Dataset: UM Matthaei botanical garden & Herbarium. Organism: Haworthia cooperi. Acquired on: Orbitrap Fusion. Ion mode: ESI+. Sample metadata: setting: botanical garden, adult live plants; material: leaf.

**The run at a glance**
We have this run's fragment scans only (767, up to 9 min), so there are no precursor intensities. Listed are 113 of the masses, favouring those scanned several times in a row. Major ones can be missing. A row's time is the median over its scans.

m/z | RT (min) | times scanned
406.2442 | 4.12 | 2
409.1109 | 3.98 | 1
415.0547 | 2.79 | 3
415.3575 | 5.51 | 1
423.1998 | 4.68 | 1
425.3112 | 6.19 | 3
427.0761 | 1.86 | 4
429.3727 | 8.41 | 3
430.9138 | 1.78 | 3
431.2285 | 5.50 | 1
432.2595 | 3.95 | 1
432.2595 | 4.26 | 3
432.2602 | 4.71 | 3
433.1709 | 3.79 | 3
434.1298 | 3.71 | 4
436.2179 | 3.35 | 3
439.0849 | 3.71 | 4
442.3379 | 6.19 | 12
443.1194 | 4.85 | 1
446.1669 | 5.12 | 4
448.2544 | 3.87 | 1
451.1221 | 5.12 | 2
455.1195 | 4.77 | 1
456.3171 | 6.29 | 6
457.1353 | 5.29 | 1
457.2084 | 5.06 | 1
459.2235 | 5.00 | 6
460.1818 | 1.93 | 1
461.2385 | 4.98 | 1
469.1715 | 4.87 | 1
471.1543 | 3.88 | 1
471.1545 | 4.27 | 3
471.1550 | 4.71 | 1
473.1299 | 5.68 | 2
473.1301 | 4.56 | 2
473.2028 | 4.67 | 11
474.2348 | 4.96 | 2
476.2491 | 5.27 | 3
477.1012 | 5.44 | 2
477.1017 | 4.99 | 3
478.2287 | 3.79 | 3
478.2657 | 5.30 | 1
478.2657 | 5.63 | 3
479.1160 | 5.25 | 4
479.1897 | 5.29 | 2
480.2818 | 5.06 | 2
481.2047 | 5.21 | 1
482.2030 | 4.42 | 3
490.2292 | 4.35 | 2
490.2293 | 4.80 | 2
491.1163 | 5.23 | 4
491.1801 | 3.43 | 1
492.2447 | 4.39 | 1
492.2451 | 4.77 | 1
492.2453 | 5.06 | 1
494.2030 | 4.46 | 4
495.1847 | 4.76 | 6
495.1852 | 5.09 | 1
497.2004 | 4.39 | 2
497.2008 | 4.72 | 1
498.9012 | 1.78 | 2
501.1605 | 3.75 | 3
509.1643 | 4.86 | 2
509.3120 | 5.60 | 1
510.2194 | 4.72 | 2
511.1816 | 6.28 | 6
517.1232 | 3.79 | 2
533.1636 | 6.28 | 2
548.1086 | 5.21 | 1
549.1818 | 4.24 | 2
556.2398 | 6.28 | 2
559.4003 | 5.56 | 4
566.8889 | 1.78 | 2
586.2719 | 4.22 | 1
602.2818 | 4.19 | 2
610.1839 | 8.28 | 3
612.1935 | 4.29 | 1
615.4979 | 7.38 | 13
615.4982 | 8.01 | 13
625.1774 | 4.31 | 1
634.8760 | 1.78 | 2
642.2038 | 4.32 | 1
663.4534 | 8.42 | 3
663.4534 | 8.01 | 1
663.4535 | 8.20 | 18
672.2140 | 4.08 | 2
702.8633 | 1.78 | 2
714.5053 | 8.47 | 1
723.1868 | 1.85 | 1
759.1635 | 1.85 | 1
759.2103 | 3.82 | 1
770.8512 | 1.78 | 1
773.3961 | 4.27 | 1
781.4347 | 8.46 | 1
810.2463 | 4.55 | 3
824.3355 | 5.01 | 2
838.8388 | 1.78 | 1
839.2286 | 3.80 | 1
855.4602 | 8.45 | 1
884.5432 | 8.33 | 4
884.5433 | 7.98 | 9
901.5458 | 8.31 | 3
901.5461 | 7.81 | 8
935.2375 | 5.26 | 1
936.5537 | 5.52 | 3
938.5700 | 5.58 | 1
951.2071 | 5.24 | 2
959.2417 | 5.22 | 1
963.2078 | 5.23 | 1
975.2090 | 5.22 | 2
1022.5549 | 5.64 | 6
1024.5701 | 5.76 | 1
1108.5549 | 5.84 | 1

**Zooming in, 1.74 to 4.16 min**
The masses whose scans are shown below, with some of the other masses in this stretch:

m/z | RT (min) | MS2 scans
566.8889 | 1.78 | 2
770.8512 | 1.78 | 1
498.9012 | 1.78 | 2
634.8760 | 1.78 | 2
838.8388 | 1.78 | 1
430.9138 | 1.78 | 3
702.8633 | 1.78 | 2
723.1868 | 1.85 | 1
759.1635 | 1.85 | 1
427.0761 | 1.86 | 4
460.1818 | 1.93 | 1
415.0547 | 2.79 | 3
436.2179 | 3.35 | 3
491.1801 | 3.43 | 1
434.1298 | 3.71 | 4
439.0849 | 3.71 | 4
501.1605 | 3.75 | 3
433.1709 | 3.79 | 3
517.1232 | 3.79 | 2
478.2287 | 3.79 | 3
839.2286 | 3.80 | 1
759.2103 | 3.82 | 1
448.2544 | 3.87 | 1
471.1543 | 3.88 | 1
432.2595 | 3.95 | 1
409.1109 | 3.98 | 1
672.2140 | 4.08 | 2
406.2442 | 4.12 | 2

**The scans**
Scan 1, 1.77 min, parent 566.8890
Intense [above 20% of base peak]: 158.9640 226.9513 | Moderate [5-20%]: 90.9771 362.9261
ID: Reads as salt cluster ion.

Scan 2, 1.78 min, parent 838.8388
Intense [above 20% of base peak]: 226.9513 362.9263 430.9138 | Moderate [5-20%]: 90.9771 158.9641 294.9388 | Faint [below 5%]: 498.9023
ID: Reads as salt cluster ion.

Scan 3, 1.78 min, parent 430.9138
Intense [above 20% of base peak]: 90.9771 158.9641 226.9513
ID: Reads as salt cluster ion.

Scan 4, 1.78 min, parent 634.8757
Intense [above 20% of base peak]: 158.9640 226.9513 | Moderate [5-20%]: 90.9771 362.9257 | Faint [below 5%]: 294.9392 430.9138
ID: Reads as salt cluster ion.

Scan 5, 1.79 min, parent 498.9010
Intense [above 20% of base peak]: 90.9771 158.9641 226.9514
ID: Reads as salt cluster ion.

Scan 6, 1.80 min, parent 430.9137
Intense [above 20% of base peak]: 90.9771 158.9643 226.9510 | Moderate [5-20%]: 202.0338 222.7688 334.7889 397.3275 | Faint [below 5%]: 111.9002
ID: Reads as salt cluster ion.

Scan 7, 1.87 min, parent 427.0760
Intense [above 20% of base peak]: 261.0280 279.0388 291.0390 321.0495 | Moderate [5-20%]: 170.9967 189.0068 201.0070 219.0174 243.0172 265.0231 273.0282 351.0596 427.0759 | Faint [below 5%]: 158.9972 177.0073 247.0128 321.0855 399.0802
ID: Mass differences fit C6H10O5 to 265.0231. Ranked ion formulas (unconfirmed): C16H21NaO10P+, score 0.16.

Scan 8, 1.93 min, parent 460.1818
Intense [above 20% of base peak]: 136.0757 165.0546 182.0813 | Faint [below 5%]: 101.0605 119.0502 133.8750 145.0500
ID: Ion formula C20H30NO11+; adduct and structure open.
Peaks: m/z 101.0605 C5H9O2+; m/z 136.0757 C8H10NO+; m/z 165.0546 C9H9O3+; m/z 182.0813 C9H12NO3+

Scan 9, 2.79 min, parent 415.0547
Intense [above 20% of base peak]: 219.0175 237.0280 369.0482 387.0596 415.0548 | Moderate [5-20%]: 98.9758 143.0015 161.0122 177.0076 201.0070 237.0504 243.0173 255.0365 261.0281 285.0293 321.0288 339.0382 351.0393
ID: Reads as metal adduct ion.

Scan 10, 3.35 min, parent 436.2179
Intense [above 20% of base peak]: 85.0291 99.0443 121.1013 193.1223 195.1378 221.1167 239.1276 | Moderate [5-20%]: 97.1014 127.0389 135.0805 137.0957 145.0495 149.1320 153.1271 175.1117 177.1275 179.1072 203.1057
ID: C19H34NO10+; most likely C19H30O10 as [M+NH4]+. No structure assigned.
Peaks: m/z 85.0291 C4H5O2+; m/z 97.1014 C7H13+; m/z 99.0443 C5H7O2+; m/z 121.1013 C9H13+; m/z 127.0389 C6H7O3+; m/z 135.0805 C9H11O+; m/z 137.0957 C9H13O+; m/z 145.0495 C6H9O4+; m/z 149.1320 C11H17+; m/z 153.1271 C10H17O+; m/z 175.1117 C12H15O+; m/z 177.1275 C12H17O+; m/z 179.1072 C11H15O2+; m/z 193.1223 C12H17O2+; m/z 195.1378 C12H19O2+; m/z 221.1167 C13H17O3+; m/z 239.1276 C13H19O4+

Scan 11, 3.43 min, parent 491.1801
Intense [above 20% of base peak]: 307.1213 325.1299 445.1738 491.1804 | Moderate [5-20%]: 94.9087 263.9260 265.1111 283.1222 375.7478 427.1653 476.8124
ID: Mass differences fit CH2O2 to 445.1738. Ranked ion formulas (unconfirmed): C19H31N4O9S+, score 0.16.

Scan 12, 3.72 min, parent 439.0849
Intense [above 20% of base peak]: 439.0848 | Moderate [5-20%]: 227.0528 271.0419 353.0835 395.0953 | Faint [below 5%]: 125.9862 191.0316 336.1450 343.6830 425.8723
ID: C17H20NaO12+; most likely C17H20O12 as [M+Na]+. No structure assigned.
Peaks: m/z 191.0316 C8H8NaO4+; m/z 227.0528 C8H12NaO6+; m/z 271.0419 C9H12NaO8+; m/z 353.0835 C14H18NaO9+ (loss of C3H2O3); m/z 395.0953 C16H20NaO10+ (loss of CO2); m/z 439.0848 C17H20NaO12+ precursor

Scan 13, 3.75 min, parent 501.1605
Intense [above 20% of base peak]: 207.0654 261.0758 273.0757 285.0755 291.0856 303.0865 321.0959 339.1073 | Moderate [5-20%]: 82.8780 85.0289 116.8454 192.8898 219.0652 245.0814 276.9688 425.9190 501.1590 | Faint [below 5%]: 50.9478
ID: Ion formula C22H29O13+; adduct and structure open.
Peaks: m/z 85.0289 C4H5O2+; m/z 207.0654 C11H11O4+; m/z 219.0652 C12H11O4+; m/z 245.0814 C14H13O4+; m/z 261.0758 C14H13O5+; m/z 273.0757 C15H13O5+; m/z 291.0856 C15H15O6+; m/z 303.0865 C16H15O6+; m/z 321.0959 C16H17O7+; m/z 339.1073 C16H19O8+; m/z 501.1590 C22H29O13+ precursor

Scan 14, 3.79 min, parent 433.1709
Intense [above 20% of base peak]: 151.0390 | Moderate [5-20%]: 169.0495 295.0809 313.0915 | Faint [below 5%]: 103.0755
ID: Tentative composition C19H29O11+. This ion alone may not settle the call.
Peaks: m/z 151.0390 C8H7O3+; m/z 169.0495 C8H9O4+; m/z 313.0915 C14H17O8+

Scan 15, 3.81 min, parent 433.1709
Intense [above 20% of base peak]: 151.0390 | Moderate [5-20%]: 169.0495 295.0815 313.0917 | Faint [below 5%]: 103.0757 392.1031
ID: Tentative composition C19H29O11+. This ion alone may not settle the call.
Peaks: m/z 151.0390 C8H7O3+; m/z 169.0495 C8H9O4+; m/z 313.0917 C14H17O8+

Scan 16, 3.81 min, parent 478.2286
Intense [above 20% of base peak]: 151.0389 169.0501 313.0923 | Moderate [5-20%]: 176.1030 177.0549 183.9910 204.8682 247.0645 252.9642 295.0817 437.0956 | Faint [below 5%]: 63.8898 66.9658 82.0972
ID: Tentatively CC(CCc1ccc(O)cc1)OC1OC(COC2OCC(O)(CO)C2O)C(O)C(O)C1O or a related isomer (C21H32O11, [M+NH4]+). Class: Fatty Acyls. A better scan would help confirm this.
Peaks: m/z 151.0389 C8H7O3+; m/z 169.0501 C8H9O4+; m/z 177.0549 C10H9O3+

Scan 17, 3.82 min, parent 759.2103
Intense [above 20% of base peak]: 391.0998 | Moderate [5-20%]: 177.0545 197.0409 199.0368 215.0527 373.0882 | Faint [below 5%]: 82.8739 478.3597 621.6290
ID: Ion formula C34H40NaO18+; adduct and structure open.
Peaks: m/z 177.0545 C10H9O3+; m/z 199.0368 C10H8NaO3+; m/z 215.0527 C7H12NaO6+; m/z 391.0998 C17H20NaO9+

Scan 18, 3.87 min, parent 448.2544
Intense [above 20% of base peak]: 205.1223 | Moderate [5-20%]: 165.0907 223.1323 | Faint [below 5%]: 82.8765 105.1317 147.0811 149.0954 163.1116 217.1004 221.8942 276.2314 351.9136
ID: C21H38NO9+; most likely C21H34O9 as [M+NH4]+. No structure assigned. A better scan would help confirm this.
Peaks: m/z 165.0907 C10H13O2+; m/z 205.1223 C13H17O2+; m/z 223.1323 C13H19O3+

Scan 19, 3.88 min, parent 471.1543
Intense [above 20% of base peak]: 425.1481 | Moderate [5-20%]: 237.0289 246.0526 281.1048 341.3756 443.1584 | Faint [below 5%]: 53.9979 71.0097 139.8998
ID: Mass differences fit CO to 443.1584, CH2O2 to 425.1481. Ranked ion formulas (unconfirmed): C27H23N2O6+, score 0.73. Top candidate: [M+H]+ of C27H22N2O6. If C27H23N2O6+: assigned product ions: 443.1584 C26H23N2O5+, 425.1481 C26H21N2O4+, 53.9979 C2NO+.

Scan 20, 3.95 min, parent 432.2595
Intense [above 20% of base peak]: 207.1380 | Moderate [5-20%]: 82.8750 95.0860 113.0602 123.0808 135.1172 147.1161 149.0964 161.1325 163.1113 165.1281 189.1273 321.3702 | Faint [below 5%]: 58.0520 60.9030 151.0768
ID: C21H38NO8+; most likely C21H34O8 as [M+NH4]+. No structure assigned.
Peaks: m/z 95.0860 C7H11+; m/z 113.0602 C6H9O2+; m/z 123.0808 C8H11O+; m/z 135.1172 C10H15+; m/z 147.1161 C11H15+; m/z 149.0964 C10H13O+; m/z 161.1325 C12H17+; m/z 163.1113 C11H15O+; m/z 165.1281 C11H17O+; m/z 189.1273 C13H17O+; m/z 207.1380 C13H19O2+

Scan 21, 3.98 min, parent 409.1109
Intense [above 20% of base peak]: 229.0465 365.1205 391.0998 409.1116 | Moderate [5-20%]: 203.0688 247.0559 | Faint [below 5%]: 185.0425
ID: Ion formula C17H22NaO10+; adduct and structure open.
Peaks: m/z 185.0425 C6H10NaO5+; m/z 203.0688 C10H12NaO3+; m/z 229.0465 C11H10NaO4+; m/z 365.1205 C16H22NaO8+ (loss of CO2); m/z 391.0998 C17H20NaO9+ (loss of H2O); m/z 409.1116 C17H22NaO10+ precursor

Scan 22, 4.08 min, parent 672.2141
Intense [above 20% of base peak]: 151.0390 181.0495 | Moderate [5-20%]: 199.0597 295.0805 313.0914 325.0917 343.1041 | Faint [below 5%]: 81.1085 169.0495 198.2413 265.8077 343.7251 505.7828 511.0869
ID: Tentatively COc1cc2ccc1OC1OC(COC(=O)c3cc(OC)c(c(OC)c3)OC3OC(COC2=O)C(O)C(O)C3O)C(O)C(O)C1O or a related isomer (C29H34O17, [M+NH4]+). Class: Tannins.
Peaks: m/z 151.0390 C8H7O3+; m/z 181.0495 C9H9O4+; m/z 199.0597 C9H11O5+; m/z 295.0805 C14H15O7+; m/z 313.0914 C14H17O8+; m/z 325.0917 C15H17O8+; m/z 343.1041 C15H19O9+

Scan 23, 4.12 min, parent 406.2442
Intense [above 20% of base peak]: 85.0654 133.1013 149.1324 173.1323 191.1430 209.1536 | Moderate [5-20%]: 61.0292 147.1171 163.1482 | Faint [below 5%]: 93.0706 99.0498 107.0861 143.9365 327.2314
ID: C19H36NO8+; most likely C19H32O8 as [M+NH4]+. No structure assigned. Class: Prenol lipids.
Peaks: m/z 61.0292 C2H5O2+; m/z 85.0654 C5H9O+; m/z 133.1013 C10H13+; m/z 147.1171 C11H15+; m/z 149.1324 C11H17+; m/z 163.1482 C12H19+; m/z 173.1323 C13H17+; m/z 191.1430 C13H19O+; m/z 209.1536 C13H21O2+

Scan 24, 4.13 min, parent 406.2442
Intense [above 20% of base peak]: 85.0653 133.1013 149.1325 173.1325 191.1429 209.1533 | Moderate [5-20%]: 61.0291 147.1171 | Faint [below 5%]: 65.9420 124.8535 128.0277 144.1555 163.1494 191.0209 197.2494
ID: C19H36NO8+; most likely C19H32O8 as [M+NH4]+. No structure assigned. Class: Prenol lipids.
Peaks: m/z 61.0291 C2H5O2+; m/z 85.0653 C5H9O+; m/z 133.1013 C10H13+; m/z 147.1171 C11H15+; m/z 149.1325 C11H17+; m/z 173.1325 C13H17+; m/z 191.1429 C13H19O+; m/z 209.1533 C13H21O2+

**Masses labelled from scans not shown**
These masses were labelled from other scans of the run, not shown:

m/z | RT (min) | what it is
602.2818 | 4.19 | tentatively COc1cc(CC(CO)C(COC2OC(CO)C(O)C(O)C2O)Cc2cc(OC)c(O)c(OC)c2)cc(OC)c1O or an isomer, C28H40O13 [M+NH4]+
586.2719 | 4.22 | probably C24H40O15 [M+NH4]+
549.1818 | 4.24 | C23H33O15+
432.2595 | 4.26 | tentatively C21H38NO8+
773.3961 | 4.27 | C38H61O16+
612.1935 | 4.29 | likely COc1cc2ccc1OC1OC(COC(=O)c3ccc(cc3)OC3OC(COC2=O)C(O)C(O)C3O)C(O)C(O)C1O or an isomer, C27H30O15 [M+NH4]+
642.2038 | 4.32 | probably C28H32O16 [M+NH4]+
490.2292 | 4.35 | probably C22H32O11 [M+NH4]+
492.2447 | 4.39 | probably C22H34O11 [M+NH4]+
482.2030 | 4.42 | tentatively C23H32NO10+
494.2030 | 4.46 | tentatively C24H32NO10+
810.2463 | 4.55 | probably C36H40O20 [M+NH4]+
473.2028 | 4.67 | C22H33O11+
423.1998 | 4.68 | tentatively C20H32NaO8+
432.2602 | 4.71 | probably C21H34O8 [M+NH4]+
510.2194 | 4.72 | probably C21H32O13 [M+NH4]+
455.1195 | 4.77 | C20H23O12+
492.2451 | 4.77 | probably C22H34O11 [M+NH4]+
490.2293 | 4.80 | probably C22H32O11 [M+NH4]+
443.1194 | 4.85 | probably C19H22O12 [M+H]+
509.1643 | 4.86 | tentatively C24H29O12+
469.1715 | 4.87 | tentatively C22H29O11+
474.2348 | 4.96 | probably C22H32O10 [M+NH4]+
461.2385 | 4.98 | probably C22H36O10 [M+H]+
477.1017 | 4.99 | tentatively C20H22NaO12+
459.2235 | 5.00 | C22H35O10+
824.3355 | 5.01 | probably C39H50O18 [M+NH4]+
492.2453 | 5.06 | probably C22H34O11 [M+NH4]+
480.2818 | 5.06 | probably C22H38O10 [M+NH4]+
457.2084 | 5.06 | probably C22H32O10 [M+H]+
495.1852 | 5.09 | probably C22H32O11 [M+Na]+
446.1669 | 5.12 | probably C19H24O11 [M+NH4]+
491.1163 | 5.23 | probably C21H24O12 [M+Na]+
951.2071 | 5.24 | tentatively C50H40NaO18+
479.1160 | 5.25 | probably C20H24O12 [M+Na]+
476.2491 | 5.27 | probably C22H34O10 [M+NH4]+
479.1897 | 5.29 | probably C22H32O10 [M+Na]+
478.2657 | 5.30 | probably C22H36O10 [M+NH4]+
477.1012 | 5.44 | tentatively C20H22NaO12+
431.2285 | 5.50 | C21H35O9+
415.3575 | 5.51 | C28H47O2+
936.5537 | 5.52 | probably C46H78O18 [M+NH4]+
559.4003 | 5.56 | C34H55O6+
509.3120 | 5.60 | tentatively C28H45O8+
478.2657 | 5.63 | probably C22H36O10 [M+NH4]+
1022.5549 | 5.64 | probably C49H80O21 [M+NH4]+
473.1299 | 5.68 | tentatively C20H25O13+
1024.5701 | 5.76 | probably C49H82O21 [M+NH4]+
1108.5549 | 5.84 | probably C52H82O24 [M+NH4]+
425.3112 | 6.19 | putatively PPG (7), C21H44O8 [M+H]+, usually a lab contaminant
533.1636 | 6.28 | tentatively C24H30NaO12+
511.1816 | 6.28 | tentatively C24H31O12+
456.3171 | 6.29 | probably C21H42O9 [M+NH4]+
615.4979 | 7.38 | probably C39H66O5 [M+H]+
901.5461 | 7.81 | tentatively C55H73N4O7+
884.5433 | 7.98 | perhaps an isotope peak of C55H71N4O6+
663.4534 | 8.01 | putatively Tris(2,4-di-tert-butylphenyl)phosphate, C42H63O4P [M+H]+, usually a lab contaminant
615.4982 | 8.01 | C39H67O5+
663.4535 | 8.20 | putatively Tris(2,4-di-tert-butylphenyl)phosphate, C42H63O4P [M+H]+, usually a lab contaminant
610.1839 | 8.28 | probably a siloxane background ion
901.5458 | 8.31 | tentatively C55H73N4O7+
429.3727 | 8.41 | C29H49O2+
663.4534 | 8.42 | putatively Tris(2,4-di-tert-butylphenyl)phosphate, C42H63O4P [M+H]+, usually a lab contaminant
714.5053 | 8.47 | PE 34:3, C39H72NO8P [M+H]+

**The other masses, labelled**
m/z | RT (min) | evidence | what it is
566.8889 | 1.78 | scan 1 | probably a salt cluster ion
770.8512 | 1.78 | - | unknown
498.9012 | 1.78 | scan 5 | probably a salt cluster ion
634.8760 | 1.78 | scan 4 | probably a salt cluster ion
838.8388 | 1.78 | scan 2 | probably a salt cluster ion
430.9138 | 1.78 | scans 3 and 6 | probably a salt cluster ion
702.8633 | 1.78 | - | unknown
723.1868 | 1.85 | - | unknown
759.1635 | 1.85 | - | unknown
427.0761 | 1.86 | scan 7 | unknown
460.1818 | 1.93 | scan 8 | C20H30NO11+
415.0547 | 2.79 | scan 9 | probably a metal adduct ion
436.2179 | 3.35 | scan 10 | probably C19H30O10 [M+NH4]+
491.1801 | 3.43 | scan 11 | unknown
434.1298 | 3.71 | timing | probably [M+NH4]+ of the molecule that gives 439.0849 (C17H20O12)
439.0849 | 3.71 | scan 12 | probably C17H20O12 [M+Na]+
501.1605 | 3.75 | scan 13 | C22H29O13+
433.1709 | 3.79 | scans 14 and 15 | tentatively C19H29O11+
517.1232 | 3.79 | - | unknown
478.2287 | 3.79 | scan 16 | tentatively CC(CCc1ccc(O)cc1)OC1OC(COC2OCC(O)(CO)C2O)C(O)C(O)C1O or an isomer, C21H32O11 [M+NH4]+
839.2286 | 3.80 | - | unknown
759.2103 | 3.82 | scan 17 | C34H40NaO18+
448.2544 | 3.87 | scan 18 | probably C21H34O9 [M+NH4]+
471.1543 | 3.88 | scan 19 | unknown
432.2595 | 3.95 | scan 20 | probably C21H34O8 [M+NH4]+
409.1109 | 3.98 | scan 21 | C17H22NaO10+
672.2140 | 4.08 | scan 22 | tentatively COc1cc2ccc1OC1OC(COC(=O)c3cc(OC)c(c(OC)c3)OC3OC(COC2=O)C(O)C(O)C3O)C(O)C(O)C1O or an isomer, C29H34O17 [M+NH4]+
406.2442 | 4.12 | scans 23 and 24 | probably C19H32O8 [M+NH4]+
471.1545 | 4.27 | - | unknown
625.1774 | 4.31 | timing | probably [M+H]+ of the molecule that gives 642.2038 (C28H32O16)
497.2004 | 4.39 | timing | probably [M+Na]+ of the molecule that gives 492.2447 (C22H34O11)
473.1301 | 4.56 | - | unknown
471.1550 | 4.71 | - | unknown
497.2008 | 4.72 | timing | probably [M+Na]+ of the molecule that gives 492.2451 (C22H34O11)
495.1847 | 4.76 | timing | probably [M+Na]+ of the molecule that gives 490.2293 (C22H32O11)
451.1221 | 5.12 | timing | probably [M+Na]+ of the molecule that gives 446.1669 (C19H24O11)
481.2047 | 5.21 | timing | probably [M+Na]+ of the molecule that gives 476.2491 (C22H34O10)
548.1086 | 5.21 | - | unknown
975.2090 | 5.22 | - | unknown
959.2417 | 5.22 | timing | probably [2M+Na]+ of the molecule that gives 491.1163 (C21H24O12)
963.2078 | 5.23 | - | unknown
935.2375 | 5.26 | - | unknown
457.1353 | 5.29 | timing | probably [M+H]+ of the molecule that gives 479.1160 (C20H24O12)
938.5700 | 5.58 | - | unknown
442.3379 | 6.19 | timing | probably [M+NH4]+ of the molecule that gives 425.3112 (putatively PPG (7)), usually a lab contaminant
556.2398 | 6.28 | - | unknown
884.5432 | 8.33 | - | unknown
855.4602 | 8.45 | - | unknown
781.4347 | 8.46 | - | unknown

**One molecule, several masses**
- At 3.71 min, 2 masses probably come from one molecule, C17H20O12: 439.0849 [M+Na]+ and 434.1298 [M+NH4]+.
- At 4.32 min, 2 masses probably come from one molecule, C28H32O16: 642.2038 [M+NH4]+ and 625.1774 [M+H]+.
- At 4.39 min, 2 masses probably come from one molecule, C22H34O11: 492.2447 [M+NH4]+ and 497.2004 [M+Na]+.
- At 4.77 min, 2 masses probably come from one molecule, C22H34O11: 492.2451 [M+NH4]+ and 497.2008 [M+Na]+.
- At 4.80 min, 2 masses probably come from one molecule, C22H32O11: 490.2293 [M+NH4]+ and 495.1847 [M+Na]+.
- At 5.12 min, 2 masses probably come from one molecule, C19H24O11: 446.1669 [M+NH4]+ and 451.1221 [M+Na]+.
- At 5.23 min, 2 masses probably come from one molecule, C21H24O12: 491.1163 [M+Na]+ and 959.2417 [2M+Na]+.
- At 5.25 min, 2 masses probably come from one molecule, C20H24O12: 479.1160 [M+Na]+ and 457.1353 [M+H]+.
- At 5.27 min, 2 masses probably come from one molecule, C22H34O10: 476.2491 [M+NH4]+ and 481.2047 [M+Na]+.
- At 6.19 min, 2 masses probably come from one molecule, putatively PPG (7) (C21H44O8), usually a lab contaminant: 425.3112 [M+H]+ and 442.3379 [M+NH4]+.